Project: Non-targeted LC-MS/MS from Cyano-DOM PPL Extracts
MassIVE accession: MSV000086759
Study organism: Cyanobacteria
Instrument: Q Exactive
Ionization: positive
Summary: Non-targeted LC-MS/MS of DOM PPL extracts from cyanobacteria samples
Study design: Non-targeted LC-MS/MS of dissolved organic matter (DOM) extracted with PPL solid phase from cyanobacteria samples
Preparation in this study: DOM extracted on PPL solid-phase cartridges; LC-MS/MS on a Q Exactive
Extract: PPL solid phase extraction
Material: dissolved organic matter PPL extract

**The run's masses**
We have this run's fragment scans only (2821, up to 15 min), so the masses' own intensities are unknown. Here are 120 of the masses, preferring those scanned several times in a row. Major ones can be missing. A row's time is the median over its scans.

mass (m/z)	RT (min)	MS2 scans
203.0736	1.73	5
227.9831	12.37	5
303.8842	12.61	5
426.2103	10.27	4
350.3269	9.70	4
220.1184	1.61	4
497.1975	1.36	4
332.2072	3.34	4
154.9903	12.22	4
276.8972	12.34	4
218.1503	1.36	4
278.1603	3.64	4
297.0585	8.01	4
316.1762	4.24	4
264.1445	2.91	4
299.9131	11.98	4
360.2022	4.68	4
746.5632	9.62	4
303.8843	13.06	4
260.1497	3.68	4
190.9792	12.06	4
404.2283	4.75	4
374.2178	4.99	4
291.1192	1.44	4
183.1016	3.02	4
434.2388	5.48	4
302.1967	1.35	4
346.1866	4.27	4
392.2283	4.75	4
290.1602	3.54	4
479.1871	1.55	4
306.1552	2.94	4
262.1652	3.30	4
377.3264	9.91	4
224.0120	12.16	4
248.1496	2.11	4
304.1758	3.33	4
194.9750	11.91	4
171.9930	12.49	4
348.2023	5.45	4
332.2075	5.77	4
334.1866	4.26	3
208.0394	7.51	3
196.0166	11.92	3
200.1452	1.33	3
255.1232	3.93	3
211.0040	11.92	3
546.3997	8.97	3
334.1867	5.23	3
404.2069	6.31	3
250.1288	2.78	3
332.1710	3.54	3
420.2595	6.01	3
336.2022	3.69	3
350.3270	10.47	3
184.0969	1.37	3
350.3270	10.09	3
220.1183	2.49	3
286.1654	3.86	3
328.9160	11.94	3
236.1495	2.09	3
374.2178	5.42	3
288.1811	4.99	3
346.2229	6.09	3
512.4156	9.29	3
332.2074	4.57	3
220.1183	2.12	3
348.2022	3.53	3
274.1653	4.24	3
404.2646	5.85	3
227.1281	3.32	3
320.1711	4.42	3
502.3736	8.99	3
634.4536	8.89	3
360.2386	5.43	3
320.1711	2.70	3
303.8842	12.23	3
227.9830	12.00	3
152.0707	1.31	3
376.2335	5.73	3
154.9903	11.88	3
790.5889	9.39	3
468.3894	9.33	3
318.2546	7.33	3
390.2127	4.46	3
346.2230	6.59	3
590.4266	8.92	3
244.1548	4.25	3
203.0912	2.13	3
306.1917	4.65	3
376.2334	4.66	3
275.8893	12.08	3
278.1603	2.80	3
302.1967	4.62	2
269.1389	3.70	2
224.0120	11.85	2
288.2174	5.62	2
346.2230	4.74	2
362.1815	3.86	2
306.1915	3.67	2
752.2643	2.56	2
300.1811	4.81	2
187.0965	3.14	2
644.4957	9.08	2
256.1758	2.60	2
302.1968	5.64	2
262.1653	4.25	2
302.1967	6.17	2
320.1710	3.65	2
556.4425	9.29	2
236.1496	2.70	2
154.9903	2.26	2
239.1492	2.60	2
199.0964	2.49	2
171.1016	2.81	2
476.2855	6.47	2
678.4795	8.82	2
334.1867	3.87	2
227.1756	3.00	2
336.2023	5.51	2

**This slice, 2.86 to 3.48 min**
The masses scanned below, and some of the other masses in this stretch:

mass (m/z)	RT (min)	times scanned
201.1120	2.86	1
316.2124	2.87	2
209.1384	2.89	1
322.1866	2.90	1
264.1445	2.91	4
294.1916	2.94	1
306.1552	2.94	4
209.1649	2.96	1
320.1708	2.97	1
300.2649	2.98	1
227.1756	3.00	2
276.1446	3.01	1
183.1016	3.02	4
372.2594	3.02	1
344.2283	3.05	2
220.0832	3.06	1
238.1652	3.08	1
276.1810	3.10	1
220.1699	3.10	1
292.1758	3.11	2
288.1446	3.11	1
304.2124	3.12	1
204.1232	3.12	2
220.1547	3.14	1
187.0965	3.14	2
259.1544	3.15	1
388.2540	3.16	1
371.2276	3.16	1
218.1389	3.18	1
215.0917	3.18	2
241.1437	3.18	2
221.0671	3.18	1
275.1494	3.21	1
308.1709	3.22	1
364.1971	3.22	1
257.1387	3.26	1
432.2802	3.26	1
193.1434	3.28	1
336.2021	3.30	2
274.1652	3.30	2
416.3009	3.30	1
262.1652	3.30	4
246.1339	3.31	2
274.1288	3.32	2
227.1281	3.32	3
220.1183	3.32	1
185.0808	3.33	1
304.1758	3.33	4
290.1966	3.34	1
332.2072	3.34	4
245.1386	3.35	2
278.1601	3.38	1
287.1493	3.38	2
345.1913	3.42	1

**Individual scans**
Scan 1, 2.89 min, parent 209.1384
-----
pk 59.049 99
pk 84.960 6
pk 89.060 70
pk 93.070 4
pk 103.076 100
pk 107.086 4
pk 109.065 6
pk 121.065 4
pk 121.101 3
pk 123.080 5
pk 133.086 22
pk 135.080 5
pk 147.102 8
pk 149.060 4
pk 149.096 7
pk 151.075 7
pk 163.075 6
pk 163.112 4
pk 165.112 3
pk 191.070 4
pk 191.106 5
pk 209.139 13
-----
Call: Likely COCCOCCOCCOCCO (C9H20O5, [M+H]+). (p = 0.81). Class: Organooxygen compounds.
Annotated peaks:
  59.049 = C3H7O+
  89.060 = C4H9O2+
  93.070 = C7H9+
  103.076 = C5H11O2+ (piece *CCOCCOC)
  109.065 = C7H9O+
  133.086 = C6H13O3+
  147.102 = C7H15O3+ (piece *CCOCCOCCOC)
  209.139 = precursor
Possible structures for C9H20O5 [M+H]+ (probability):
  COCCOCCOCCOCCO (81%)
  other (19%)

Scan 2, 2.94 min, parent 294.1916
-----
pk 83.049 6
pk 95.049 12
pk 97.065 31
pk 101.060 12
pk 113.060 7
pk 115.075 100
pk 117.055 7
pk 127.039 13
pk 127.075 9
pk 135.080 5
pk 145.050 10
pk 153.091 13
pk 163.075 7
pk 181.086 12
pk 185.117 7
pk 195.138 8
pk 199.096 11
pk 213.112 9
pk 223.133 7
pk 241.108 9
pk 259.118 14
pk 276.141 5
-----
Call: C13H28NO6+; most likely C13H24O6 as [M+NH4]+. No structure assigned. (p = 0.86).
Annotated peaks:
  83.049 = C5H7O+
  95.049 = C6H7O+
  97.065 = C6H9O+
  101.060 = C5H9O2+
  113.060 = C6H9O2+
  115.075 = C6H11O2+
  117.055 = C5H9O3+
  127.039 = C6H7O3+
  127.075 = C7H11O2+
  135.080 = C9H11O+
  145.050 = C6H9O4+
  153.091 = C9H13O2+
  163.075 = C10H11O2+
  181.086 = C10H13O3+
  185.117 = C10H17O3+
  195.138 = C12H19O2+
  199.096 = C10H15O4+
  213.112 = C11H17O4+
  223.133 = C13H19O3+

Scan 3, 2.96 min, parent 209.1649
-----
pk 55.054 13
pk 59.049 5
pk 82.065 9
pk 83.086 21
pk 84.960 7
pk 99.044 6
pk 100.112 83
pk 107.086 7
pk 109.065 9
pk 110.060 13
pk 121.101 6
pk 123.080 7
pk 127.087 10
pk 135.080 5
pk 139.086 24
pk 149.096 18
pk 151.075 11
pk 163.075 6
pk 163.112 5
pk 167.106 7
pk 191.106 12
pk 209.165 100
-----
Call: C12H21N2O+; most likely C12H20N2O as [M+H]+. No structure assigned. (p = 0.82).
Annotated peaks:
  55.054 = C4H7+
  59.049 = C3H7O+
  82.065 = C5H8N+
  83.086 = C6H11+
  100.112 = C6H14N+
  107.086 = C8H11+
  109.065 = C7H9O+
  110.060 = C6H8NO+
  121.101 = C9H13+
  127.087 = C6H11N2O+
  135.080 = C9H11O+
  139.086 = C7H11N2O+
  149.096 = C10H13O+
  163.112 = C11H15O+
  209.165 = precursor

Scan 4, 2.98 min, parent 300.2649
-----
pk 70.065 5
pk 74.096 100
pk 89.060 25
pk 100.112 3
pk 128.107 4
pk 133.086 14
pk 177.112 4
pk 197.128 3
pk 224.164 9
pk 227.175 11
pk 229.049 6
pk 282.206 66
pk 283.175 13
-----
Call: Low-mass fragments fit 89.060 C4H9O2+, 74.096 C4H12N+, 70.065 C4H8N+.

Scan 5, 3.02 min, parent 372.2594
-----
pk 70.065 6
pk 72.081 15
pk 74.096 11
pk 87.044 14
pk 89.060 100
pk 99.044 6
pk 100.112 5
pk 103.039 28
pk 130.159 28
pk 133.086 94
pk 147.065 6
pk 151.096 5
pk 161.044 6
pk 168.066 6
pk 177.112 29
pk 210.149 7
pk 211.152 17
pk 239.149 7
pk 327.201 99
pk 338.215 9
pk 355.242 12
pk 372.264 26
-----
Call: Tentative composition C16H38NO8+. (p = 0.87). Class: Organooxygen compounds.
Annotated peaks:
  87.044 = C4H7O2+
  89.060 = C4H9O2+
  99.044 = C5H7O2+
  103.039 = C4H7O3+
  133.086 = C6H13O3+
  147.065 = C6H11O4+
  151.096 = C6H15O4+
  161.044 = C6H9O5+
  168.066 = C8H10NO3+
  177.112 = C8H17O4+
  239.149 = C10H23O6+
  327.201 = C14H31O8+

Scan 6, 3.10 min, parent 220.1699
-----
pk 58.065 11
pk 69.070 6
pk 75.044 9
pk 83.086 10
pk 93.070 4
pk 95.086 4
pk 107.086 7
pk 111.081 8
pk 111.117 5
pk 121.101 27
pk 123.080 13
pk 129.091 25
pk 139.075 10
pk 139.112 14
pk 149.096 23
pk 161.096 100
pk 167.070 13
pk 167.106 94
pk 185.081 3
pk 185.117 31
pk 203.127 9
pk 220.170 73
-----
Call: Tentative composition C14H22NO+. (p = 0.73).
Annotated peaks:
  58.065 = C3H8N+
  69.070 = C5H9+
  83.086 = C6H11+
  95.086 = C7H11+
  107.086 = C8H11+
  111.081 = C7H11O+
  111.117 = C8H15+
  121.101 = C9H13+
  139.112 = C9H15O+
  149.096 = C10H13O+
  161.096 = C11H13O+
  220.170 = precursor

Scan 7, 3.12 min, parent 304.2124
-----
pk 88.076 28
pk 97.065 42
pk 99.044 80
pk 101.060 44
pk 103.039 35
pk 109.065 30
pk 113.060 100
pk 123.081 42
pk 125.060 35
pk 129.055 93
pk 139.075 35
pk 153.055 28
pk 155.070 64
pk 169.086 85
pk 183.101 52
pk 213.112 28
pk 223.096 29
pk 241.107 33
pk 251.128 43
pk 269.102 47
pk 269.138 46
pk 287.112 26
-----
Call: Tentative composition C15H30NO5+. (p = 0.61).
Annotated peaks:
  88.076 = C4H10NO+
  97.065 = C6H9O+
  99.044 = C5H7O2+
  101.060 = C5H9O2+
  103.039 = C4H7O3+
  109.065 = C7H9O+
  113.060 = C6H9O2+
  125.060 = C7H9O2+
  129.055 = C6H9O3+
  139.075 = C8H11O2+
  153.055 = C8H9O3+
  155.070 = C8H11O3+

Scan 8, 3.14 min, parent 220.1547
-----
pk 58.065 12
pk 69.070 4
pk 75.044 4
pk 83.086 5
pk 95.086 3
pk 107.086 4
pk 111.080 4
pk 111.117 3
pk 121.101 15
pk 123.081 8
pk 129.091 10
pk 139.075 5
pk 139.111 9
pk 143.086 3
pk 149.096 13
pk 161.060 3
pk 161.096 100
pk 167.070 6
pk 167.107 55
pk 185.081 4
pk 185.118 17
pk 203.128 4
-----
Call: C10H22NO4+; most likely C10H18O4 as [M+NH4]+. No structure assigned. (p = 0.96).
Annotated peaks:
  83.086 = C6H11+
  107.086 = C8H11+
  121.101 = C9H13+
  129.091 = C7H13O2+
  139.075 = C8H11O2+
  139.111 = C9H15O+
  149.096 = C10H13O+
  167.107 = C10H15O2+
  185.118 = C10H17O3+
  203.128 = C10H19O4+

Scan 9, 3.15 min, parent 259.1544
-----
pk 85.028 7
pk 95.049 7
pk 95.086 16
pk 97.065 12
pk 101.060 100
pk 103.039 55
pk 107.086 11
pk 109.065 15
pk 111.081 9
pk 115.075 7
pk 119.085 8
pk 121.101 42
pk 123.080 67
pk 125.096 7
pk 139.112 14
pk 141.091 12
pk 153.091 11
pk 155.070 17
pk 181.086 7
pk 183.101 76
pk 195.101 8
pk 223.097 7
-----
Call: Tentative composition C13H23O5+. (p = 0.61).
Annotated peaks:
  85.028 = C4H5O2+
  95.049 = C6H7O+
  95.086 = C7H11+
  97.065 = C6H9O+
  101.060 = C5H9O2+
  103.039 = C4H7O3+
  107.086 = C8H11+
  109.065 = C7H9O+
  111.081 = C7H11O+
  115.075 = C6H11O2+
  119.085 = C9H11+
  121.101 = C9H13+
  125.096 = C8H13O+
  139.112 = C9H15O+
  141.091 = C8H13O2+
  153.091 = C9H13O2+
  155.070 = C8H11O3+
  181.086 = C10H13O3+
  183.101 = C10H15O3+
  195.101 = C11H15O3+

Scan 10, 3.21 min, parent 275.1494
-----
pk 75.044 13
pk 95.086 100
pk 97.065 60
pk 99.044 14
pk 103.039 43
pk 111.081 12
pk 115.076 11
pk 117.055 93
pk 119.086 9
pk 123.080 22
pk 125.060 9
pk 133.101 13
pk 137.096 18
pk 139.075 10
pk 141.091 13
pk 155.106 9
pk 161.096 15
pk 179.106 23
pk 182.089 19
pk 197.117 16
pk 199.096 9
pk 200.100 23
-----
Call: C13H23O6+; most likely C13H22O6 as [M+H]+. No structure assigned. (p = 0.94).
Annotated peaks:
  75.044 = C3H7O2+
  95.086 = C7H11+
  97.065 = C6H9O+
  99.044 = C5H7O2+
  103.039 = C4H7O3+
  111.081 = C7H11O+
  115.076 = C6H11O2+
  117.055 = C5H9O3+
  119.086 = C9H11+
  125.060 = C7H9O2+
  133.101 = C10H13+
  137.096 = C9H13O+
  139.075 = C8H11O2+
  141.091 = C8H13O2+
  155.106 = C9H15O2+
  161.096 = C11H13O+
  179.106 = C11H15O2+
  197.117 = C11H17O3+
  199.096 = C10H15O4+

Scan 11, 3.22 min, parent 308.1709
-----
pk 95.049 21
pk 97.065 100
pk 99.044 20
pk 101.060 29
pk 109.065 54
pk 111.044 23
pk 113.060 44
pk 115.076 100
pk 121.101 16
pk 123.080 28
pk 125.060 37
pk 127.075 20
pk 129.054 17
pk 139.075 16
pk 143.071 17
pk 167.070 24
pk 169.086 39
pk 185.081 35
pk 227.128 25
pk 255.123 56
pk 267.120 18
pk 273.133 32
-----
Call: Tentative composition C13H26NO7+. (p = 0.75).
Annotated peaks:
  95.049 = C6H7O+
  97.065 = C6H9O+
  99.044 = C5H7O2+
  101.060 = C5H9O2+
  109.065 = C7H9O+
  111.044 = C6H7O2+
  113.060 = C6H9O2+
  115.076 = C6H11O2+
  121.101 = C9H13+
  125.060 = C7H9O2+
  127.075 = C7H11O2+
  129.054 = C6H9O3+
  139.075 = C8H11O2+
  143.071 = C7H11O3+
  167.070 = C9H11O3+
  169.086 = C9H13O3+
  227.128 = C12H19O4+
  255.123 = C13H19O5+
  273.133 = C13H21O6+

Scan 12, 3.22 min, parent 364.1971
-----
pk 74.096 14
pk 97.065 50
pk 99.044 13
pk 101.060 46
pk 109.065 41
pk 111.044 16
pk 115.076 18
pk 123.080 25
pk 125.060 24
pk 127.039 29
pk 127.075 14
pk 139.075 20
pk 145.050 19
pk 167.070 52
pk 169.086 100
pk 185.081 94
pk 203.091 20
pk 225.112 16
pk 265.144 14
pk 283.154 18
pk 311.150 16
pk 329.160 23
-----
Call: The ion is C16H30NO8+. (p = 0.98).
Annotated peaks:
  97.065 = C6H9O+
  99.044 = C5H7O2+
  101.060 = C5H9O2+
  109.065 = C7H9O+
  111.044 = C6H7O2+
  115.076 = C6H11O2+
  125.060 = C7H9O2+
  127.039 = C6H7O3+
  127.075 = C7H11O2+
  139.075 = C8H11O2+
  145.050 = C6H9O4+
  167.070 = C9H11O3+
  169.086 = C9H13O3+
  185.081 = C9H13O4+
  203.091 = C9H15O5+
  265.144 = C15H21O4+
  283.154 = C15H23O5+
  311.150 = C16H23O6+
  329.160 = C16H25O7+

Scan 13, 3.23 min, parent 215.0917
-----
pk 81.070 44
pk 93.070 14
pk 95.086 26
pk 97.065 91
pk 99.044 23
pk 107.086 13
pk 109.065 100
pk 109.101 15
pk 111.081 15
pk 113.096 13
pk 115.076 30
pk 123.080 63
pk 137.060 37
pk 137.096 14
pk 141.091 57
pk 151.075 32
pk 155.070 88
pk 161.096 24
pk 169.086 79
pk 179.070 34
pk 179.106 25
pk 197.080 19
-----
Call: C10H15O5+; most likely C10H14O5 as [M+H]+. No structure assigned. (p = 0.80).
Annotated peaks:
  81.070 = C6H9+
  93.070 = C7H9+
  95.086 = C7H11+
  97.065 = C6H9O+
  99.044 = C5H7O2+
  107.086 = C8H11+
  109.065 = C7H9O+
  109.101 = C8H13+
  111.081 = C7H11O+
  113.096 = C7H13O+
  115.076 = C6H11O2+
  137.060 = C8H9O2+
  137.096 = C9H13O+
  141.091 = C8H13O2+
  151.075 = C9H11O2+
  155.070 = C8H11O3+
  169.086 = C9H13O3+
  179.070 = C10H11O3+
  197.080 = C10H13O4+

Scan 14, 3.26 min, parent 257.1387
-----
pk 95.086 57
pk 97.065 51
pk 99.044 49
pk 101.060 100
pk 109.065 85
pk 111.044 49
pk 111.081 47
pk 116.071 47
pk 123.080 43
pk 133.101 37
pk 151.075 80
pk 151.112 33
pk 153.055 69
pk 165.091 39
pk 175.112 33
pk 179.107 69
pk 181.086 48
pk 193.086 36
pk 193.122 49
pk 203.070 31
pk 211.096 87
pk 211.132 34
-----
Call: C13H21O5+; most likely C13H20O5 as [M+H]+. No structure assigned. (p = 0.85).
Annotated peaks:
  95.086 = C7H11+
  97.065 = C6H9O+
  99.044 = C5H7O2+
  101.060 = C5H9O2+
  109.065 = C7H9O+
  111.044 = C6H7O2+
  111.081 = C7H11O+
  133.101 = C10H13+
  151.075 = C9H11O2+
  151.112 = C10H15O+
  153.055 = C8H9O3+
  165.091 = C10H13O2+
  175.112 = C12H15O+
  179.107 = C11H15O2+
  181.086 = C10H13O3+
  193.086 = C11H13O3+
  193.122 = C12H17O2+
  211.096 = C11H15O4+
  211.132 = C12H19O3+

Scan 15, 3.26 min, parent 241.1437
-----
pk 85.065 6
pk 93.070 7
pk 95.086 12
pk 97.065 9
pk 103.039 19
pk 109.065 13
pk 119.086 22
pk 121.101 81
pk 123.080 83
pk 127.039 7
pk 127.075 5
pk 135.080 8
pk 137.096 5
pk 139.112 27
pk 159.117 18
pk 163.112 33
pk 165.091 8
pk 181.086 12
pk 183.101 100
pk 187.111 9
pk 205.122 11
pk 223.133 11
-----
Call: C13H21O4+; most likely C13H20O4 as [M+H]+. No structure assigned. (p = 0.95).
Annotated peaks:
  85.065 = C5H9O+
  93.070 = C7H9+
  95.086 = C7H11+
  97.065 = C6H9O+
  103.039 = C4H7O3+
  109.065 = C7H9O+
  119.086 = C9H11+
  121.101 = C9H13+
  127.039 = C6H7O3+
  127.075 = C7H11O2+
  135.080 = C9H11O+
  137.096 = C9H13O+
  139.112 = C9H15O+
  159.117 = C12H15+
  163.112 = C11H15O+
  165.091 = C10H13O2+
  181.086 = C10H13O3+
  183.101 = C10H15O3+
  187.111 = C13H15O+
  205.122 = C13H17O2+
  223.133 = C13H19O3+

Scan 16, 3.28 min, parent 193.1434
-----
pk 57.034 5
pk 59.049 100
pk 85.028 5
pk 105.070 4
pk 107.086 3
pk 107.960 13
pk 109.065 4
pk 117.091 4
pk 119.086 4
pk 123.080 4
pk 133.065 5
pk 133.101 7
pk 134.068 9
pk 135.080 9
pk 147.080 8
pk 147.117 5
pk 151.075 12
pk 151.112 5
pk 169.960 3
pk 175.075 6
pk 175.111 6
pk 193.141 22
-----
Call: C9H21O4+; most likely C9H20O4 as [M+H]+. No structure assigned. (p = 0.94).
Annotated peaks:
  57.034 = C3H5O+
  59.049 = C3H7O+
  85.028 = C4H5O2+
  117.091 = C6H13O2+
Possible structures for C9H20O4 [M+H]+ (probability):
  2-[2-(2-hydroxypropoxy)propoxy]propan-1-ol, CC(O)COC(C)COC(C)CO (33%)
  3-[3-(3-hydroxypropoxy)propoxy]propan-1-ol, OCCCOCCCOCCCO (7%)
  other (60%)

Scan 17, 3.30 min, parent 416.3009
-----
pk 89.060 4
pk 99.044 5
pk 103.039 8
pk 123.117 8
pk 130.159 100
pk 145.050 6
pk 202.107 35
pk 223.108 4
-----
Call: Tentative composition C22H42NO6+. This spectrum alone may not be enough to confirm it. (p = 0.66).
Annotated peaks:
  99.044 = C5H7O2+
  103.039 = C4H7O3+
  123.117 = C9H15+
  130.159 = C8H20N+
  145.050 = C6H9O4+
  202.107 = C9H16NO4+

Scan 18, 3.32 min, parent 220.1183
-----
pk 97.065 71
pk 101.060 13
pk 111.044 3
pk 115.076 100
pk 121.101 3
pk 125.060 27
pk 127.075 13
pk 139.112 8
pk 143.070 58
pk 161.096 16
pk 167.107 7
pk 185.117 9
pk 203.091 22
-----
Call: The ion is C9H18NO5+. (p = 1.00).
Annotated peaks:
  97.065 = C6H9O+
  101.060 = C5H9O2+
  115.076 = C6H11O2+
  125.060 = C7H9O2+
  127.075 = C7H11O2+
  143.070 = C7H11O3+
  203.091 = C9H15O5+

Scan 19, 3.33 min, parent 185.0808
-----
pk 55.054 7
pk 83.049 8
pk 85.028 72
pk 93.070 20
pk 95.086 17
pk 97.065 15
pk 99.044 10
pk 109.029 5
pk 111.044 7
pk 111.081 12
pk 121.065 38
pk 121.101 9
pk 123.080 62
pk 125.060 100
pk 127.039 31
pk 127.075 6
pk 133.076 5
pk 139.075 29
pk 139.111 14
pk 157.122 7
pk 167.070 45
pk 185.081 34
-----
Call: The ion is C9H13O4+. (p = 0.98).
Annotated peaks:
  55.054 = C4H7+
  83.049 = C5H7O+
  85.028 = C4H5O2+
  93.070 = C7H9+
  95.086 = C7H11+
  97.065 = C6H9O+
  99.044 = C5H7O2+
  109.029 = C6H5O2+
  111.044 = C6H7O2+
  111.081 = C7H11O+
  121.065 = C8H9O+
  125.060 = C7H9O2+
  127.039 = C6H7O3+
  127.075 = C7H11O2+
  139.075 = C8H11O2+
  167.070 = C9H11O3+
  185.081 = precursor

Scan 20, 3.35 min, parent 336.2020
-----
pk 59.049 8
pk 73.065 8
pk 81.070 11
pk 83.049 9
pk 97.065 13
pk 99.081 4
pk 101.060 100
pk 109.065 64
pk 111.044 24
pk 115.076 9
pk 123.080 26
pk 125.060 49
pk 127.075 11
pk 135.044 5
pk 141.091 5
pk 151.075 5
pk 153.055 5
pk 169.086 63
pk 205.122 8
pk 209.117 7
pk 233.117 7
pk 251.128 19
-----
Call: C15H30NO7+; most likely C15H26O7 as [M+NH4]+. No structure assigned. (p = 0.99).
Annotated peaks:
  59.049 = C3H7O+
  73.065 = C4H9O+
  81.070 = C6H9+
  83.049 = C5H7O+
  97.065 = C6H9O+
  101.060 = C5H9O2+
  109.065 = C7H9O+
  111.044 = C6H7O2+
  115.076 = C6H11O2+
  125.060 = C7H9O2+
  127.075 = C7H11O2+
  135.044 = C8H7O2+
  141.091 = C8H13O2+
  151.075 = C9H11O2+
  153.055 = C8H9O3+
  169.086 = C9H13O3+
  205.122 = C13H17O2+
  209.117 = C12H17O3+
  233.117 = C14H17O3+
  251.128 = C14H19O4+

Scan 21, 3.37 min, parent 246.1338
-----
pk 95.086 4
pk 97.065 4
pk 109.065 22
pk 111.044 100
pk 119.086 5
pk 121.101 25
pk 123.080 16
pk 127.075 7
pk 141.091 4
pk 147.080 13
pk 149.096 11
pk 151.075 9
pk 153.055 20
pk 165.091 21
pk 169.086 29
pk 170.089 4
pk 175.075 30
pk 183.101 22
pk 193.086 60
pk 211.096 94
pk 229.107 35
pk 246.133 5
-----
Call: C11H20NO5+; most likely C11H16O5 as [M+NH4]+. No structure assigned. (p = 0.97).
Annotated peaks:
  95.086 = C7H11+
  97.065 = C6H9O+
  109.065 = C7H9O+
  111.044 = C6H7O2+
  119.086 = C9H11+
  121.101 = C9H13+
  127.075 = C7H11O2+
  141.091 = C8H13O2+
  147.080 = C10H11O+
  149.096 = C10H13O+
  151.075 = C9H11O2+
  153.055 = C8H9O3+
  165.091 = C10H13O2+
  169.086 = C9H13O3+
  175.075 = C11H11O2+
  183.101 = C10H15O3+
  193.086 = C11H13O3+
  211.096 = C11H15O4+
  229.107 = C11H17O5+
  246.133 = precursor

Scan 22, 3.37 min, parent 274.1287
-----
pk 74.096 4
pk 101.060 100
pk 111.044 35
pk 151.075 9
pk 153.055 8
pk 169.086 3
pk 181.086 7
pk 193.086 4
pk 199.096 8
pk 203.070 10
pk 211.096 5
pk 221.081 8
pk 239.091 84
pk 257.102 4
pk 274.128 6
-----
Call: The ion is C12H20NO6+. (p = 0.99).
Annotated peaks:
  101.060 = C5H9O2+
  111.044 = C6H7O2+
  151.075 = C9H11O2+
  153.055 = C8H9O3+
  181.086 = C10H13O3+
  193.086 = C11H13O3+
  199.096 = C10H15O4+
  203.070 = C12H11O3+
  211.096 = C11H15O4+
  221.081 = C12H13O4+
  239.091 = C12H15O5+
  274.128 = precursor

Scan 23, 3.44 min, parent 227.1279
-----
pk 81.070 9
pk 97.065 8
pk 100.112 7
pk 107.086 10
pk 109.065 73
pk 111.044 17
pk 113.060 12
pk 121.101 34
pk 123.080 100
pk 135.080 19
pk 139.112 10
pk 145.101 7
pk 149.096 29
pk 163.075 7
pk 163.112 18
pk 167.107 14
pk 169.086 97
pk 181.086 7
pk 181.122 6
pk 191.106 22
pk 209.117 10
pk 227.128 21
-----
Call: The ion is C12H19O4+. (p = 1.00).
Annotated peaks:
  81.070 = C6H9+
  97.065 = C6H9O+
  107.086 = C8H11+
  109.065 = C7H9O+
  111.044 = C6H7O2+
  113.060 = C6H9O2+
  121.101 = C9H13+
  135.080 = C9H11O+
  139.112 = C9H15O+
  145.101 = C11H13+
  149.096 = C10H13O+
  163.075 = C10H11O2+
  163.112 = C11H15O+
  167.107 = C10H15O2+
  169.086 = C9H13O3+
  181.086 = C10H13O3+
  181.122 = C11H17O2+
  191.106 = C12H15O2+
  209.117 = C12H17O3+
  227.128 = precursor

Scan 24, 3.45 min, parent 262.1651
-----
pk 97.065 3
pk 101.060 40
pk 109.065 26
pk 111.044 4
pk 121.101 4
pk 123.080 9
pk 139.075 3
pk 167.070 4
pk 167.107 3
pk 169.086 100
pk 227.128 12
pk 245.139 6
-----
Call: C12H24NO5+; most likely C12H20O5 as [M+NH4]+. No structure assigned. (p = 0.96).
Annotated peaks:
  101.060 = C5H9O2+
  109.065 = C7H9O+
  111.044 = C6H7O2+
  169.086 = C9H13O3+
  227.128 = C12H19O4+
  245.139 = C12H21O5+

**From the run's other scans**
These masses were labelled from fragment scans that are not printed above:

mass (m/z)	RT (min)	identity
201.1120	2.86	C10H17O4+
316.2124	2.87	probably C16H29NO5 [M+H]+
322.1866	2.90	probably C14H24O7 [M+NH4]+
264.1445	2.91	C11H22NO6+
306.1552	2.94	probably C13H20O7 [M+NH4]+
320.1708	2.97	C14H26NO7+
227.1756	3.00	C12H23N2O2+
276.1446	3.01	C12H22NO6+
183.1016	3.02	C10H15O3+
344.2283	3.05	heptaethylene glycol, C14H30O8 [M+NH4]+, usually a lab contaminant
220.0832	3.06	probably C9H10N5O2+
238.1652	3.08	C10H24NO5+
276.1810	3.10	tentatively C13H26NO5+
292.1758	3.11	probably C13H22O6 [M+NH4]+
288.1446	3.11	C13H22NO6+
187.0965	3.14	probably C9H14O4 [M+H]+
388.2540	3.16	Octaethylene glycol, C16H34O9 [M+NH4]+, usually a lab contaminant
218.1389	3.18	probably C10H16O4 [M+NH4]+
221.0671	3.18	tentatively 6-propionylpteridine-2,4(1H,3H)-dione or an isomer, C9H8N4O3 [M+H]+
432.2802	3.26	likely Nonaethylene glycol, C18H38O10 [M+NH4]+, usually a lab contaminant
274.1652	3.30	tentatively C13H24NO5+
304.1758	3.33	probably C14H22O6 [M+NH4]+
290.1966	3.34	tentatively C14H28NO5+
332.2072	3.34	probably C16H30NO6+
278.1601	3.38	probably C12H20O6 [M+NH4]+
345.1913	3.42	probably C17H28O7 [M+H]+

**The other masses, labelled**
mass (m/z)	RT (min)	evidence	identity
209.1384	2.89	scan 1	likely COCCOCCOCCOCCO, C9H20O5 [M+H]+, usually a lab contaminant
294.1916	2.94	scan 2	probably C13H24O6 [M+NH4]+
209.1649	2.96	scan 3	probably C12H20N2O [M+H]+
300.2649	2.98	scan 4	unknown
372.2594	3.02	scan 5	tentatively C16H38NO8+
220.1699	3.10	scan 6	tentatively C14H22NO+
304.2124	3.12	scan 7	tentatively C15H30NO5+
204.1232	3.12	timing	probably [M+NH4]+ of the molecule that gives 187.0965 (C9H14O4)
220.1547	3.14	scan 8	probably C10H18O4 [M+NH4]+
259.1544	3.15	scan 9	tentatively C13H23O5+
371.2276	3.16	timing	probably [M+H]+ of the molecule that gives 388.2540 (Octaethylene glycol), usually a lab contaminant
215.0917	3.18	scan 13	probably C10H14O5 [M+H]+
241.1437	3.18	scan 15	probably C13H20O4 [M+H]+
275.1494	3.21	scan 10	probably C13H22O6 [M+H]+
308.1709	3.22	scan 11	tentatively C13H26NO7+
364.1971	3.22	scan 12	C16H30NO8+
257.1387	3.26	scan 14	probably C13H20O5 [M+H]+
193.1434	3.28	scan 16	probably C9H20O4 [M+H]+
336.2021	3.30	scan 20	probably C15H26O7 [M+NH4]+
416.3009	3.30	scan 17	tentatively C22H42NO6+
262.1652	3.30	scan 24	probably C12H20O5 [M+NH4]+
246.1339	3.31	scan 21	probably C11H16O5 [M+NH4]+
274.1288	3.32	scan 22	C12H20NO6+
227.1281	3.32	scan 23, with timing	probably [M+H-H2O]+ of the molecule that gives 262.1652 (C12H20O5)
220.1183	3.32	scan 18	C9H18NO5+
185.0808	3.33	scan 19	C9H13O4+
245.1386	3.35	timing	probably [M+H]+ of the molecule that gives 262.1652 (C12H20O5)
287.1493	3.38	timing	probably [M+H]+ of the molecule that gives 304.1758 (C14H22O6)

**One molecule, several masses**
- At 3.14 min, 2 masses probably come from one molecule, C9H14O4: 187.0965 [M+H]+ and 204.1232 [M+NH4]+.
- At 3.16 min, 2 masses probably come from one molecule, Octaethylene glycol (C16H34O9), usually a lab contaminant: 388.2540 [M+NH4]+ and 371.2276 [M+H]+.
- At 3.30 min, 3 masses probably come from one molecule, C12H20O5: 262.1652 [M+NH4]+, 245.1386 [M+H]+ and 227.1281 [M+H-H2O]+.
- At 3.33 min, 2 masses probably come from one molecule, C14H22O6: 304.1758 [M+NH4]+ and 287.1493 [M+H]+.